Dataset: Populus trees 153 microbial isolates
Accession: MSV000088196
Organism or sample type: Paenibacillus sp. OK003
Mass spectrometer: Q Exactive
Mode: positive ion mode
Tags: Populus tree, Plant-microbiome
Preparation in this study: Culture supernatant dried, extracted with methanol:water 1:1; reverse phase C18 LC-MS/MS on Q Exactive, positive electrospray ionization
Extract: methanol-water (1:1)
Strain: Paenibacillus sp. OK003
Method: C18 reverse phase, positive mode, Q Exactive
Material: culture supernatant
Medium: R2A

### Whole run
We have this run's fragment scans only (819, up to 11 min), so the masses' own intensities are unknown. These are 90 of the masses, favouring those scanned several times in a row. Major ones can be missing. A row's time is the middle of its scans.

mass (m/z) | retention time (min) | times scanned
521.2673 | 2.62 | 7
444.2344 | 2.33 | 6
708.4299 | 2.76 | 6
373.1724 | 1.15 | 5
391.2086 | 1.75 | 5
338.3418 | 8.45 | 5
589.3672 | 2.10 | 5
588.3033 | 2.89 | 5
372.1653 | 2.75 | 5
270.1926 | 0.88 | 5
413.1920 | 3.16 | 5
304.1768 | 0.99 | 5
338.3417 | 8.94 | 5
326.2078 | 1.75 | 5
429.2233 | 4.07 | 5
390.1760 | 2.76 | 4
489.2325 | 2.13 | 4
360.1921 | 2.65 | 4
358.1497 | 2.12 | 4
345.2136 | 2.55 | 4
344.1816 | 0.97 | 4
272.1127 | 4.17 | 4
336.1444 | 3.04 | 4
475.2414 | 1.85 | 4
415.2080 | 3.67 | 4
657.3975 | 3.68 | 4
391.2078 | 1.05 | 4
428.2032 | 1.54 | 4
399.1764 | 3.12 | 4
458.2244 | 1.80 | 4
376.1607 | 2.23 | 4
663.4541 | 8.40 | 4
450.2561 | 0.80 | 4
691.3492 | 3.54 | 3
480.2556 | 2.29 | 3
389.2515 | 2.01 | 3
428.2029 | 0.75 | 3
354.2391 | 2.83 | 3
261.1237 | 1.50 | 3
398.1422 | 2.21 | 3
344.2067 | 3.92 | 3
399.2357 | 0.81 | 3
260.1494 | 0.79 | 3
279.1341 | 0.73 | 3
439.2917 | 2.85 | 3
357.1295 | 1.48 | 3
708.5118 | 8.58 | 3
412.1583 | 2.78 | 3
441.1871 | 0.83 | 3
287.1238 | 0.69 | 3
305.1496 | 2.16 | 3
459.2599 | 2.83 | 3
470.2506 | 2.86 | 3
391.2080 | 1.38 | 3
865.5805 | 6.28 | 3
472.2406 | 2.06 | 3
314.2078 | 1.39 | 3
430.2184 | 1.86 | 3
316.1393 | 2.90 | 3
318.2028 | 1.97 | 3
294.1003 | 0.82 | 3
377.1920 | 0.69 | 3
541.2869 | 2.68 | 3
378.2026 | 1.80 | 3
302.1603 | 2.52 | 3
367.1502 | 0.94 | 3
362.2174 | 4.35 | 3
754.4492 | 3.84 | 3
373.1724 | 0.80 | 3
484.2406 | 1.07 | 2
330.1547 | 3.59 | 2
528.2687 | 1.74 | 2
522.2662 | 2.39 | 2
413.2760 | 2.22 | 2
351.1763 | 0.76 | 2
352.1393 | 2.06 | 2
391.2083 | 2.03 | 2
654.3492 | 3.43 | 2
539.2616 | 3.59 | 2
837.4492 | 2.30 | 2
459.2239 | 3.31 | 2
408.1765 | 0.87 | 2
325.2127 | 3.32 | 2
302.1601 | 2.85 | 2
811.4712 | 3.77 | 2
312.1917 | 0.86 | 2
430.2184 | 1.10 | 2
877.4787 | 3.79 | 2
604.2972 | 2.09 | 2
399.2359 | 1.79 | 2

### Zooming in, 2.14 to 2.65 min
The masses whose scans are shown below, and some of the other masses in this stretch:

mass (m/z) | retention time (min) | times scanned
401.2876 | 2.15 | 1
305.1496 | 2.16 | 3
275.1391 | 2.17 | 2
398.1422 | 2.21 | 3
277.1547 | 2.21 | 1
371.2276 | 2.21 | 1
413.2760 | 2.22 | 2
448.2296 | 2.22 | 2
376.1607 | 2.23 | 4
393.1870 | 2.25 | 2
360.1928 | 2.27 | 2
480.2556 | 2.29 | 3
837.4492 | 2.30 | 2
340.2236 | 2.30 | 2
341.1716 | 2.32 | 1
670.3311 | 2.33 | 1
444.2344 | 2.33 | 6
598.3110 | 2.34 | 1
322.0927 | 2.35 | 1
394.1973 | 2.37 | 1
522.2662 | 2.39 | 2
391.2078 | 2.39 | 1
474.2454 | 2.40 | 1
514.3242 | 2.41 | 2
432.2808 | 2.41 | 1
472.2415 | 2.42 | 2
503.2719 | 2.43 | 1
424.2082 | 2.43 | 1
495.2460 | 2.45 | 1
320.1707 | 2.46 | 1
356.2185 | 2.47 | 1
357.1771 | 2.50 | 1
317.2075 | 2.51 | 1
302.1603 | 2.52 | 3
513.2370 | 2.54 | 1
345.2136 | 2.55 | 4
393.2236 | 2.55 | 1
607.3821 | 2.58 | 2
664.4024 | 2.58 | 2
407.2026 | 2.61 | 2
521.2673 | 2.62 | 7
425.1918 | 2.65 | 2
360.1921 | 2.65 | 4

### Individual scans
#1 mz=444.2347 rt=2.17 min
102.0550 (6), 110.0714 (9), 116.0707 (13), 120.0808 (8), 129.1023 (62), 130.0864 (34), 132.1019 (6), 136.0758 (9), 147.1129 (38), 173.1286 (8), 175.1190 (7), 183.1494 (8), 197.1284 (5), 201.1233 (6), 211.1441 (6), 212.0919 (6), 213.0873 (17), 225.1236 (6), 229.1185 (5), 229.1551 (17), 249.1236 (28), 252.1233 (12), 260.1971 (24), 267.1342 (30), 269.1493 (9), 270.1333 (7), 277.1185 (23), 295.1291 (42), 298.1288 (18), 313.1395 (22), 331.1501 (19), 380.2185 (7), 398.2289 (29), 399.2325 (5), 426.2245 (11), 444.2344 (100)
Ion C20H34N3O8+, likely [M+H]+ of C20H33N3O8; structure open. Confidence 0.87.
Peak formulas, by exact mass:
  m/z 102.0550 C4H8NO2+
  m/z 110.0714 C5H8N3+
  m/z 116.0707 C5H10NO2+
  m/z 130.0864 C6H12NO2+
  m/z 132.1019 C6H14NO2+
  m/z 136.0758 C8H10NO+
  m/z 147.1129 C6H15N2O2+
  m/z 173.1286 C8H17N2O2+
  m/z 183.1494 C10H19N2O+
  m/z 197.1284 C10H17N2O2+
  m/z 201.1233 C9H17N2O3+
  m/z 211.1441 C11H19N2O2+
  m/z 212.0919 C10H14NO4+
  m/z 213.0873 C9H13N2O4+
  m/z 225.1236 C11H17N2O3+
  m/z 229.1185 C10H17N2O4+
  m/z 229.1551 C11H21N2O3+
  m/z 249.1236 C13H17N2O3+
  m/z 252.1233 C13H18NO4+
  m/z 260.1971 C12H26N3O3+
  m/z 267.1342 C13H19N2O4+
  m/z 269.1493 C13H21N2O4+
  m/z 270.1333 C13H20NO5+
  m/z 295.1291 C14H19N2O5+
  m/z 298.1288 C14H20NO6+
  m/z 313.1395 C14H21N2O6+
  m/z 331.1501 C14H23N2O7+
  m/z 380.2185 C19H30N3O5+ loss of CH2O2 + H2O
  m/z 398.2289 C19H32N3O6+ loss of CH2O2
  m/z 426.2245 C20H32N3O7+ loss of H2O
  m/z 444.2344 precursor

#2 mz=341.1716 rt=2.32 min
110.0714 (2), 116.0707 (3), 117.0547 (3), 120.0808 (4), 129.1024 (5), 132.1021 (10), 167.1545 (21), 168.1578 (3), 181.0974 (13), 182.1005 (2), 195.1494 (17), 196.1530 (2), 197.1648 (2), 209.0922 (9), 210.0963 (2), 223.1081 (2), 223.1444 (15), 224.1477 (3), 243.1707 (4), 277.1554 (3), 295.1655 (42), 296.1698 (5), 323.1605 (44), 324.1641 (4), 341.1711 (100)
Ion C16H25N2O6+, likely [M+H]+ of C16H24N2O6; structure open. Confidence 0.77.
Peak formulas, by exact mass:
  m/z 116.0707 C5H10NO2+
  m/z 117.0547 C5H9O3+
  m/z 132.1021 C6H14NO2+
  m/z 167.1545 C10H19N2+
  m/z 181.0974 C9H13N2O2+
  m/z 195.1494 C11H19N2O+
  m/z 197.1648 C11H21N2O+
  m/z 209.0922 C10H13N2O3+
  m/z 223.1081 C11H15N2O3+
  m/z 223.1444 C12H19N2O2+
  m/z 243.1707 C12H23N2O3+ loss of C4H2O3
  m/z 277.1554 C15H21N2O3+ loss of CH2O2 + H2O
  m/z 295.1655 C15H23N2O4+ loss of CH2O2
  m/z 323.1605 C16H23N2O5+ loss of H2O
  m/z 341.1711 precursor

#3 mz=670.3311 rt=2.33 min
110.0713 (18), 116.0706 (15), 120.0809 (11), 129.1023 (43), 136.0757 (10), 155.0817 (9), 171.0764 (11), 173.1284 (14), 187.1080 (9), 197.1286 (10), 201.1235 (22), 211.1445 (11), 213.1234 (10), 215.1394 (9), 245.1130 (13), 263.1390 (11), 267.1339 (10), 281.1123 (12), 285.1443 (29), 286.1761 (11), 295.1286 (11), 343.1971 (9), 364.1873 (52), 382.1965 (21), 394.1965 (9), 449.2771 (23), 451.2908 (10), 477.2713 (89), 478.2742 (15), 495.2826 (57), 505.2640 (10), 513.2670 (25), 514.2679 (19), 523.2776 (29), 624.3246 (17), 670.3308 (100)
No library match. No confident formula. Losses from the precursor: CH2O2 to 624.3246. Fragments with one fitting formula: 173.1284 C8H17N2O2+, 171.0764 C7H11N2O3+, 155.0817 C7H11N2O2+, 136.0757 C8H10NO+, 116.0706 C5H10NO2+, 110.0713 C5H8N3+. Often a marker: 110.0713 (histidine immonium); isomers are possible.

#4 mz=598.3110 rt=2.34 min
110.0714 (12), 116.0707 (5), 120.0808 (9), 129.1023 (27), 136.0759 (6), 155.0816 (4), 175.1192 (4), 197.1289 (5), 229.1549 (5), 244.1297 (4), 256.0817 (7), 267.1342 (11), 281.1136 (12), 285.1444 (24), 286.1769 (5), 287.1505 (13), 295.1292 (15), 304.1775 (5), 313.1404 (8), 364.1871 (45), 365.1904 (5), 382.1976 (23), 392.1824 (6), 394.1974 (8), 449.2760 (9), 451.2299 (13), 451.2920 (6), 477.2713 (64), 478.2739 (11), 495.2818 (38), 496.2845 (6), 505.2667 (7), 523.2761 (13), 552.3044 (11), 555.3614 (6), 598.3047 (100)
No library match. No confident formula. Losses from the precursor: CH2O2 to 552.3044. Fragments with one fitting formula: 155.0816 C7H11N2O2+, 136.0759 C8H10NO+, 116.0707 C5H10NO2+, 110.0714 C5H8N3+. Often a marker: 110.0714 (histidine immonium); isomers are possible.

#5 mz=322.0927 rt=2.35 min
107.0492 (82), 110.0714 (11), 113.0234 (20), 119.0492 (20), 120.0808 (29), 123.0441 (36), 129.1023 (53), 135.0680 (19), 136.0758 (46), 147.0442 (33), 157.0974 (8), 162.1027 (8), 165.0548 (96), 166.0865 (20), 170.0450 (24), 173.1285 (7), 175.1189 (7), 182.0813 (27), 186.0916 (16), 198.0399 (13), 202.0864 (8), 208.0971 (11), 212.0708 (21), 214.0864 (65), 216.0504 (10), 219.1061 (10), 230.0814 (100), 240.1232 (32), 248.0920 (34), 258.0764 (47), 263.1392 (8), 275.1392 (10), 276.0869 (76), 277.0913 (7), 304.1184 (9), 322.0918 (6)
Composition C15H16NO7+; not identified further. Confidence 1.00. Likely class: Carboxylic acids and derivatives.
Peak formulas, by exact mass:
  m/z 107.0492 C7H7O+
  m/z 113.0234 C5H5O3+
  m/z 119.0492 C8H7O+
  m/z 123.0441 C7H7O2+
  m/z 135.0680 C8H9NO+•
  m/z 136.0758 C8H10NO+
  m/z 147.0442 C9H7O2+
  m/z 165.0548 C9H9O3+
  m/z 166.0865 C9H12NO2+
  m/z 170.0450 C7H8NO4+
  m/z 182.0813 C9H12NO3+
  m/z 186.0916 C12H12NO+
  m/z 198.0399 C8H8NO5+
  m/z 202.0864 C12H12NO2+
  m/z 208.0971 C11H14NO3+
  m/z 212.0708 C13H10NO2+
  m/z 214.0864 C13H12NO2+
  m/z 216.0504 C8H10NO6+
  m/z 230.0814 C13H12NO3+ loss of C2H4O4
  m/z 248.0920 C13H14NO4+ loss of C2H2O3
  m/z 258.0764 C14H12NO4+ loss of CH2O2 + H2O
  m/z 276.0869 C14H14NO5+ loss of CH2O2
  m/z 322.0918 precursor

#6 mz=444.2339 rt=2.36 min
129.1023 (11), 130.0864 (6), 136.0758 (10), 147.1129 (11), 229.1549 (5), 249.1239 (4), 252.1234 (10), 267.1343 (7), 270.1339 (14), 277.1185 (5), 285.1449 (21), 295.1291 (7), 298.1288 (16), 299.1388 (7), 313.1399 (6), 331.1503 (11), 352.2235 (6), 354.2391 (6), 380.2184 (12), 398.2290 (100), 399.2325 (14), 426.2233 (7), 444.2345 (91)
Ion C20H34N3O8+, likely [M+H]+ of C20H33N3O8; structure open. Confidence 0.92. Likely class: Carboxylic acids and derivatives.
Peak formulas, by exact mass:
  m/z 130.0864 C6H12NO2+
  m/z 136.0758 C8H10NO+
  m/z 147.1129 C6H15N2O2+
  m/z 229.1549 C11H21N2O3+
  m/z 249.1239 C13H17N2O3+
  m/z 252.1234 C13H18NO4+
  m/z 267.1343 C13H19N2O4+
  m/z 270.1339 C13H20NO5+
  m/z 285.1449 C13H21N2O5+
  m/z 295.1291 C14H19N2O5+
  m/z 298.1288 C14H20NO6+
  m/z 299.1388 C17H19N2O3+
  m/z 313.1399 C14H21N2O6+
  m/z 331.1503 C14H23N2O7+
  m/z 352.2235 C18H30N3O4+ loss of C2H4O4
  m/z 354.2391 C18H32N3O4+ loss of C2H2O4
  m/z 380.2184 C19H30N3O5+ loss of CH2O2 + H2O
  m/z 398.2290 C19H32N3O6+ loss of CH2O2
  m/z 426.2233 C20H32N3O7+ loss of H2O
  m/z 444.2345 precursor

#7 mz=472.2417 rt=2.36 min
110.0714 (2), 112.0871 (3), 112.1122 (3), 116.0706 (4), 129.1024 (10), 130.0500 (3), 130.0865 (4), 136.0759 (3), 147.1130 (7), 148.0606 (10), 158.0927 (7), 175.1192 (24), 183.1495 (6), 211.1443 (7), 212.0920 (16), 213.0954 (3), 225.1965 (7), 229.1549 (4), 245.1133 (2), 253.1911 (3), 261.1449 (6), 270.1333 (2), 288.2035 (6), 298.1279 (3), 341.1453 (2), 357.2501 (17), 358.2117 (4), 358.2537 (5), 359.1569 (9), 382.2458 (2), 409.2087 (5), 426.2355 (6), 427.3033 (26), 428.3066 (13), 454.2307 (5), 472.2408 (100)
Tentative composition C20H34N5O8+. A better scan would help confirm this. Confidence 0.81.
Peak formulas, by exact mass:
  m/z 110.0714 C5H8N3+
  m/z 112.0871 C5H10N3+
  m/z 112.1122 C7H14N+
  m/z 116.0706 C5H10NO2+
  m/z 130.0500 C5H8NO3+
  m/z 130.0865 C6H12NO2+
  m/z 136.0759 C8H10NO+
  m/z 147.1130 C6H15N2O2+
  m/z 148.0606 C5H10NO4+
  m/z 158.0927 C6H12N3O2+
  m/z 175.1192 C6H15N4O2+
  m/z 183.1495 C10H19N2O+
  m/z 211.1443 C11H19N2O2+
  m/z 212.0920 C10H14NO4+
  m/z 225.1965 C13H25N2O+
  m/z 229.1549 C11H21N2O3+
  m/z 245.1133 C10H17N2O5+
  m/z 253.1911 C14H25N2O2+
  m/z 261.1449 C11H21N2O5+
  m/z 270.1333 C13H20NO5+
  m/z 288.2035 C12H26N5O3+
  m/z 298.1279 C14H20NO6+
  m/z 341.1453 C14H21N4O6+
  m/z 357.2501 C17H33N4O4+
  m/z 359.1569 C14H23N4O7+
  m/z 382.2458 C18H32N5O4+ loss of C2H2O4
  m/z 409.2087 C19H29N4O6+ loss of CH5NO2
  m/z 426.2355 C19H32N5O6+ loss of CH2O2
  m/z 454.2307 C20H32N5O7+ loss of H2O
  m/z 472.2408 precursor

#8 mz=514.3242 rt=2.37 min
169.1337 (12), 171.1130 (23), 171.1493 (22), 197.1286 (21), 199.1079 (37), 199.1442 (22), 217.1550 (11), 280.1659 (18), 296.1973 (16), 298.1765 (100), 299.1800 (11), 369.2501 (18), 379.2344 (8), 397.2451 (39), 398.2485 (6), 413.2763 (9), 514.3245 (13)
Ion C24H44N5O7+, likely [M+H]+ of C24H43N5O7; structure open. Confidence 1.00. Likely class: Polypeptides.
Candidates for C24H43N5O7 [M+H]+, with the chance of each:
  CC(C)C(NC(=O)C(NC(=O)C(NC(=O)C1CCCN1C(=O)C(N)C(C)O)C(C)C)C(C)C)C(=O)O (in silico) 11%
  other 89%
Peak formulas, by exact mass:
  m/z 169.1337 C9H17N2O+
  m/z 171.1130 C8H15N2O2+
  m/z 171.1493 C9H19N2O+
  m/z 197.1286 C10H17N2O2+
  m/z 199.1079 C9H15N2O3+
  m/z 199.1442 C10H19N2O2+
  m/z 217.1550 C10H21N2O3+
  m/z 280.1659 C14H22N3O3+
  m/z 296.1973 C15H26N3O3+
  m/z 298.1765 C14H24N3O4+
  m/z 369.2501 C18H33N4O4+
  m/z 379.2344 C19H31N4O4+
  m/z 397.2451 C19H33N4O5+
  m/z 413.2763 C20H37N4O5+
  m/z 514.3245 precursor

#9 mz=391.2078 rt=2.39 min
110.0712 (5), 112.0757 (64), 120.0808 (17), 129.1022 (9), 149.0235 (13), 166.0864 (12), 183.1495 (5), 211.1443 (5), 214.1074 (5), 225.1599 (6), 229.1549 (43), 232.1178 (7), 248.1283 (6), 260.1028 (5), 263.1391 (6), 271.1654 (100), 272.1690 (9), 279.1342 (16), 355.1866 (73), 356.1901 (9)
Tentative composition C17H31N2O8+. Confidence 0.52.
Peak formulas, by exact mass:
  m/z 112.0757 C6H10NO+
  m/z 149.0235 C8H5O3+
  m/z 166.0864 C9H12NO2+
  m/z 183.1495 C10H19N2O+
  m/z 211.1443 C11H19N2O2+
  m/z 214.1074 C10H16NO4+
  m/z 225.1599 C12H21N2O2+
  m/z 229.1549 C11H21N2O3+
  m/z 232.1178 C10H18NO5+
  m/z 248.1283 C14H18NO3+
  m/z 263.1391 C14H19N2O3+
  m/z 271.1654 C13H23N2O4+
  m/z 279.1342 C14H19N2O4+
  m/z 355.1866 C17H27N2O6+ loss of 2 H2O

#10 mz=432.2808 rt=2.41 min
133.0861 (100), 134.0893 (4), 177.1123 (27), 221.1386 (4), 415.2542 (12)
[M+NH4]+ of C18H38O10: Nonaethylene glycol, OCCOCCOCCOCCOCCOCCOCCOCCOCCO. Confidence 0.92. Likely class: Organooxygen compounds.
Candidates for C18H38O10 [M+NH4]+, with the chance of each:
  Nonaethylene glycol, OCCOCCOCCOCCOCCOCCOCCOCCOCCO 92%
  other 8%
Peak formulas, by exact mass:
  m/z 133.0861 C6H13O3+ from *CCOCCOCCO
  m/z 177.1123 C8H17O4+ from *CCOCCOCCOCCO
  m/z 221.1386 C10H21O5+ from *CCOCCOCCOCCOCCO
  m/z 415.2542 C18H39O10+ loss of NH3

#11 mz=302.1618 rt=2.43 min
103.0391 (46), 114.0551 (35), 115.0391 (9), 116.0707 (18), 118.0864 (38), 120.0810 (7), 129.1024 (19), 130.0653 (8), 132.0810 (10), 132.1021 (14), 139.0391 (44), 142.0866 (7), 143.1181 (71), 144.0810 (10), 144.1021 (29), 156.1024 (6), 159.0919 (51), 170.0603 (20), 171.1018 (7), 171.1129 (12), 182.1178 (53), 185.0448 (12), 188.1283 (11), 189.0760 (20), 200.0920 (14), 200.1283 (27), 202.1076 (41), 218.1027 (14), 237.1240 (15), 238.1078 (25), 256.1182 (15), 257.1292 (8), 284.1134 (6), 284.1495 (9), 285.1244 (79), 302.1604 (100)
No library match. No confident formula. Fragments with one fitting formula: 171.1129 C8H15N2O2+, 171.1018 C9H15O3+, 159.0919 C10H11N2+, 156.1024 C8H14NO2+, 144.1021 C7H14NO2+, 144.0810 C10H10N+, 143.1181 C7H15N2O+, 142.0866 C7H12NO2+, 139.0391 C7H7O3+, 132.1021 C6H14NO2+, 132.0810 C9H10N+, 130.0653 C9H8N+, 118.0864 C5H12NO2+, 116.0707 C5H10NO2+, 115.0391 C5H7O3+, 114.0551 C5H8NO2+, 103.0391 C4H7O3+. Often a marker: 159.0919 (tryptophan immonium); isomers are possible.

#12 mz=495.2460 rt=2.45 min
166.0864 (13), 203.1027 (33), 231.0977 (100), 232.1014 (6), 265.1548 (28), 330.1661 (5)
Ion C23H35N4O8+, likely [M+H]+ of C23H34N4O8; structure open. Confidence 1.00.
Candidates for C23H34N4O8 [M+H]+, with the chance of each:
  CC(C)C(NC(=O)C(CCC(=O)O)NC(=O)C(N)C(C)O)C(=O)NC(Cc1ccccc1)C(=O)O (in silico) 17%
  other 83%
Peak formulas, by exact mass:
  m/z 166.0864 C9H12NO2+
  m/z 203.1027 C8H15N2O4+
  m/z 231.0977 C9H15N2O5+
  m/z 265.1548 C14H21N2O3+
  m/z 330.1661 C14H24N3O6+

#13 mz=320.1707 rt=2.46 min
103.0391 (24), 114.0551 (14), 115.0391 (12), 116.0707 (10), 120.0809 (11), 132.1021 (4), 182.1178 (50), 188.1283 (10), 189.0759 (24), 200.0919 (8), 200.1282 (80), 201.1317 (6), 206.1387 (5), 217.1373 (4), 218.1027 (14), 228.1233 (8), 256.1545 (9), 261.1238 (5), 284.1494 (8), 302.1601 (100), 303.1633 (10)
Ion C14H26NO7+, likely [M+H]+ of C14H25NO7; structure open. Confidence 0.97. Likely class: Carboxylic acids and derivatives.
Peak formulas, by exact mass:
  m/z 103.0391 C4H7O3+
  m/z 114.0551 C5H8NO2+
  m/z 115.0391 C5H7O3+
  m/z 116.0707 C5H10NO2+
  m/z 132.1021 C6H14NO2+
  m/z 182.1178 C10H16NO2+
  m/z 188.1283 C9H18NO3+
  m/z 189.0759 C8H13O5+
  m/z 200.0919 C9H14NO4+
  m/z 200.1282 C10H18NO3+
  m/z 206.1387 C9H20NO4+
  m/z 218.1027 C9H16NO5+
  m/z 228.1233 C11H18NO4+ loss of C3H8O3
  m/z 256.1545 C13H22NO4+ loss of CH2O2 + H2O
  m/z 284.1494 C14H22NO5+ loss of 2 H2O
  m/z 302.1601 C14H24NO6+ loss of H2O

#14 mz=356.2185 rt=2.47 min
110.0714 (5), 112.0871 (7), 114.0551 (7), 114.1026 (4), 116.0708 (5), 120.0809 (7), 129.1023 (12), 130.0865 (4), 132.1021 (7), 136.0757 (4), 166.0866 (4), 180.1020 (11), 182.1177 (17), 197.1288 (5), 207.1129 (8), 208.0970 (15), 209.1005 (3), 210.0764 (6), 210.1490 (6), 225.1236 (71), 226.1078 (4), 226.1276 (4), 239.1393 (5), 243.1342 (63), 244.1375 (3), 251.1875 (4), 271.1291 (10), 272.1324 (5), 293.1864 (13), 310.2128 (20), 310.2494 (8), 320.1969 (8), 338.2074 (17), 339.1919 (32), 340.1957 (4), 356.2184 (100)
Composition C17H30N3O5+; not identified further. Confidence 0.99. Likely class: Carboxylic acids and derivatives.
Peak formulas, by exact mass:
  m/z 110.0714 C5H8N3+
  m/z 112.0871 C5H10N3+
  m/z 114.0551 C5H8NO2+
  m/z 114.1026 C5H12N3+
  m/z 116.0708 C5H10NO2+
  m/z 130.0865 C6H12NO2+
  m/z 132.1021 C6H14NO2+
  m/z 136.0757 C8H10NO+
  m/z 166.0866 C9H12NO2+
  m/z 180.1020 C10H14NO2+
  m/z 182.1177 C10H16NO2+
  m/z 197.1288 C10H17N2O2+
  m/z 207.1129 C11H15N2O2+
  m/z 208.0970 C11H14NO3+
  m/z 210.0764 C10H12NO4+
  m/z 210.1490 C12H20NO2+
  m/z 225.1236 C11H17N2O3+
  m/z 226.1078 C11H16NO4+
  m/z 239.1393 C12H19N2O3+
  m/z 243.1342 C11H19N2O4+
  m/z 271.1291 C12H19N2O5+ loss of C5H11N
  m/z 293.1864 C16H25N2O3+ loss of CH5NO2
  m/z 310.2128 C16H28N3O3+ loss of CH2O2
  m/z 320.1969 C17H26N3O3+ loss of 2 H2O
  m/z 338.2074 C17H28N3O4+ loss of H2O
  m/z 339.1919 C17H27N2O5+ loss of NH3
  m/z 356.2184 precursor

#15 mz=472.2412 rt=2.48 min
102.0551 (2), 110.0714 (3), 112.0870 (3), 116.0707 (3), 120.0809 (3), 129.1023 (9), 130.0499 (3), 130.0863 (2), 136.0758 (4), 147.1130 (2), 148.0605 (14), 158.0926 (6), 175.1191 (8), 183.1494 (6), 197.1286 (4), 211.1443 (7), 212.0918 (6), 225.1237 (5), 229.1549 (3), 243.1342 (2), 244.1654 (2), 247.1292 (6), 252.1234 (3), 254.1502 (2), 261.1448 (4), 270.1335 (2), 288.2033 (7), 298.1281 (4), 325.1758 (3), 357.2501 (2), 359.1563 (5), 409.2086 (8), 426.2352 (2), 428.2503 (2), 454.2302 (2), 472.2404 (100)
Tentative composition C20H34N5O8+. A better scan would help confirm this. Confidence 0.74.
Peak formulas, by exact mass:
  m/z 102.0551 C4H8NO2+
  m/z 110.0714 C5H8N3+
  m/z 112.0870 C5H10N3+
  m/z 116.0707 C5H10NO2+
  m/z 130.0499 C5H8NO3+
  m/z 130.0863 C6H12NO2+
  m/z 136.0758 C8H10NO+
  m/z 147.1130 C6H15N2O2+
  m/z 148.0605 C5H10NO4+
  m/z 158.0926 C6H12N3O2+
  m/z 175.1191 C6H15N4O2+
  m/z 183.1494 C10H19N2O+
  m/z 197.1286 C10H17N2O2+
  m/z 211.1443 C11H19N2O2+
  m/z 212.0918 C10H14NO4+
  m/z 225.1237 C11H17N2O3+
  m/z 229.1549 C11H21N2O3+
  m/z 243.1342 C11H19N2O4+
  m/z 244.1654 C11H22N3O3+
  m/z 247.1292 C10H19N2O5+
  m/z 252.1234 C13H18NO4+
  m/z 254.1502 C12H20N3O3+
  m/z 261.1448 C11H21N2O5+
  m/z 270.1335 C13H20NO5+
  m/z 288.2033 C12H26N5O3+
  m/z 298.1281 C14H20NO6+
  m/z 325.1758 C16H25N2O5+
  m/z 357.2501 C17H33N4O4+
  m/z 359.1563 C14H23N4O7+
  m/z 409.2086 C19H29N4O6+ loss of CH5NO2
  m/z 426.2352 C19H32N5O6+ loss of CH2O2
  m/z 428.2503 C19H34N5O6+ loss of CO2
  m/z 454.2302 C20H32N5O7+ loss of H2O
  m/z 472.2404 precursor

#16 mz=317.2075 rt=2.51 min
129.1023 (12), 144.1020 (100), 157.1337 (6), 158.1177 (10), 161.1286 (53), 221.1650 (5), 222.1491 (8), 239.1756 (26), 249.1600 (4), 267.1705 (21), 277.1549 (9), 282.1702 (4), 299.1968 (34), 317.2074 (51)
Ion C15H29N2O5+, likely [M+H]+ of C15H28N2O5; structure open. Confidence 0.85. Likely class: Carboxylic acids and derivatives.
Peak formulas, by exact mass:
  m/z 144.1020 C7H14NO2+
  m/z 157.1337 C8H17N2O+
  m/z 158.1177 C8H16NO2+
  m/z 161.1286 C7H17N2O2+
  m/z 221.1650 C13H21N2O+
  m/z 222.1491 C13H20NO2+
  m/z 239.1756 C13H23N2O2+ loss of C2H6O3
  m/z 249.1600 C14H21N2O2+
  m/z 267.1705 C14H23N2O3+
  m/z 282.1702 C15H24NO4+ loss of H2O + NH3
  m/z 299.1968 C15H27N2O4+ loss of H2O
  m/z 317.2074 precursor

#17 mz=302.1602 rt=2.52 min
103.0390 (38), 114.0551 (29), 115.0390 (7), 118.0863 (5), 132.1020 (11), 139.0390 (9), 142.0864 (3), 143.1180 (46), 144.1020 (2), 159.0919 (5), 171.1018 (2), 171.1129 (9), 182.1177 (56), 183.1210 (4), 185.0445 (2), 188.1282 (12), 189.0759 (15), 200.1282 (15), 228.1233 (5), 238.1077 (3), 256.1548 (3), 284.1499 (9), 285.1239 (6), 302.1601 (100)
Elutes with scan 13, and the two masses fit one molecule, C14H25NO7, as [M+H]+ there and [M+H-H2O]+ here. That would make the ion C14H24NO6+.
Peak formulas, by exact mass:
  m/z 103.0390 C4H7O3+
  m/z 114.0551 C5H8NO2+
  m/z 115.0390 C5H7O3+
  m/z 118.0863 C5H12NO2+
  m/z 132.1020 C6H14NO2+
  m/z 139.0390 C7H7O3+
  m/z 142.0864 C7H12NO2+
  m/z 144.1020 C7H14NO2+
  m/z 171.1018 C9H15O3+
  m/z 182.1177 C10H16NO2+
  m/z 185.0445 C8H9O5+
  m/z 188.1282 C9H18NO3+
  m/z 189.0759 C8H13O5+
  m/z 200.1282 C10H18NO3+
  m/z 228.1233 C11H18NO4+ loss of C3H6O2
  m/z 238.1077 C12H16NO4+
  m/z 256.1548 C13H22NO4+ loss of CH2O2
  m/z 284.1499 C14H22NO5+ loss of H2O
  m/z 302.1601 precursor

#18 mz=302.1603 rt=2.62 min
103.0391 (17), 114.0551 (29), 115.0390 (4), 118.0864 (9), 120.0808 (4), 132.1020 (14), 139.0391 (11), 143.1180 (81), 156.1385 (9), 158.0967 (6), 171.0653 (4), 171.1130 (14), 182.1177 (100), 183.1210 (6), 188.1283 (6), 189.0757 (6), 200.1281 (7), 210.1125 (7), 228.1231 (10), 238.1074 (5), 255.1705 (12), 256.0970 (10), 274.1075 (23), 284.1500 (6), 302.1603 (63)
Comes out with scan 13, and the two masses fit one molecule, C14H25NO7, as [M+H]+ there and [M+H-H2O]+ here. The ion is then C14H24NO6+.
Peak formulas, by exact mass:
  m/z 103.0391 C4H7O3+
  m/z 114.0551 C5H8NO2+
  m/z 115.0390 C5H7O3+
  m/z 118.0864 C5H12NO2+
  m/z 132.1020 C6H14NO2+
  m/z 139.0391 C7H7O3+
  m/z 156.1385 C9H18NO+
  m/z 158.0967 C11H12N+
  m/z 171.0653 C8H11O4+
  m/z 182.1177 C10H16NO2+
  m/z 188.1283 C9H18NO3+
  m/z 189.0757 C8H13O5+
  m/z 200.1281 C10H18NO3+
  m/z 210.1125 C11H16NO3+ loss of C3H8O3
  m/z 228.1231 C11H18NO4+ loss of C3H6O2
  m/z 238.1074 C12H16NO4+
  m/z 284.1500 C14H22NO5+ loss of H2O
  m/z 302.1603 precursor

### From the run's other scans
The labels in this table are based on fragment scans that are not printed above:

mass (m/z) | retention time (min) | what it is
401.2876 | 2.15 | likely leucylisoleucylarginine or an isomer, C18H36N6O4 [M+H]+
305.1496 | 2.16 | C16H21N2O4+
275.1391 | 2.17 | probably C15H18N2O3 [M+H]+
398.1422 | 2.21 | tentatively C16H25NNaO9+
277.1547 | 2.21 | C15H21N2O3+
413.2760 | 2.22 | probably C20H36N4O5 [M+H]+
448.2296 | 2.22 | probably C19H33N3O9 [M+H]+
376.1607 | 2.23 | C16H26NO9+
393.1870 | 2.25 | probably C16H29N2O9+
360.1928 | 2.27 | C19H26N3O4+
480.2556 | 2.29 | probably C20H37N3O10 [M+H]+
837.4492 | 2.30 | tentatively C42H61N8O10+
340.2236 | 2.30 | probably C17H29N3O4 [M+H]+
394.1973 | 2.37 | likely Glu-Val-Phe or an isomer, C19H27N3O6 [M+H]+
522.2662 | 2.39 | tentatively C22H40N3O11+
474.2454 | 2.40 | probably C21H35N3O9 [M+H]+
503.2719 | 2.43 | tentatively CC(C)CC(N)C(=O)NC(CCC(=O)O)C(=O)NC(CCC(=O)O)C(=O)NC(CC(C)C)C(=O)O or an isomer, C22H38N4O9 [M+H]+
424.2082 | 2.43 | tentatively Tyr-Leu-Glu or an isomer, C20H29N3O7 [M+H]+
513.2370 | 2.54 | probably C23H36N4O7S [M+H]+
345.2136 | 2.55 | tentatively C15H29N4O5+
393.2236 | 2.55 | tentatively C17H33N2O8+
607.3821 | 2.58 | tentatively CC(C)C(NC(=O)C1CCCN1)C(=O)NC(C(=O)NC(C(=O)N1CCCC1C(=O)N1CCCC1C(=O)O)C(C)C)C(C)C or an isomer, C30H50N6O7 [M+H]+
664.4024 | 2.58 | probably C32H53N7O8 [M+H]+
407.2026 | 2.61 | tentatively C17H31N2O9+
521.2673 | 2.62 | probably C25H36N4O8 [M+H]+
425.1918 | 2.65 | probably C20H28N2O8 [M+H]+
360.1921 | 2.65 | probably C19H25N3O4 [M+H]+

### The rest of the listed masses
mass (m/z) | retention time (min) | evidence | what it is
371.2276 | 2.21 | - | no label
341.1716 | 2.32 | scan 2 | probably C16H24N2O6 [M+H]+
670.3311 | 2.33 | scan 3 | no label
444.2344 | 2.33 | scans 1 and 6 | probably C20H33N3O8 [M+H]+
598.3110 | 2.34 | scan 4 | no label
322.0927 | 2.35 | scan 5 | C15H16NO7+
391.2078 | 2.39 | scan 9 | tentatively C17H31N2O8+
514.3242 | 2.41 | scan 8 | probably C24H43N5O7 [M+H]+
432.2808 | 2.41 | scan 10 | Nonaethylene glycol, C18H38O10 [M+NH4]+, usually a lab contaminant
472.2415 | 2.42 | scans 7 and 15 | tentatively C20H34N5O8+
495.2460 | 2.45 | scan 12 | probably C23H34N4O8 [M+H]+
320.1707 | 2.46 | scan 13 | probably C14H25NO7 [M+H]+
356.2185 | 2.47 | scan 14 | C17H30N3O5+
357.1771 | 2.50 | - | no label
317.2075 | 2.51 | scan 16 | probably C15H28N2O5 [M+H]+
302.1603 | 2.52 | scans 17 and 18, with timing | probably [M+H-H2O]+ of the molecule that gives 320.1707 (C14H25NO7)

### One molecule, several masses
- At 2.46 min, 2 masses probably come from one molecule, C14H25NO7: 320.1707 [M+H]+ and 302.1603 [M+H-H2O]+.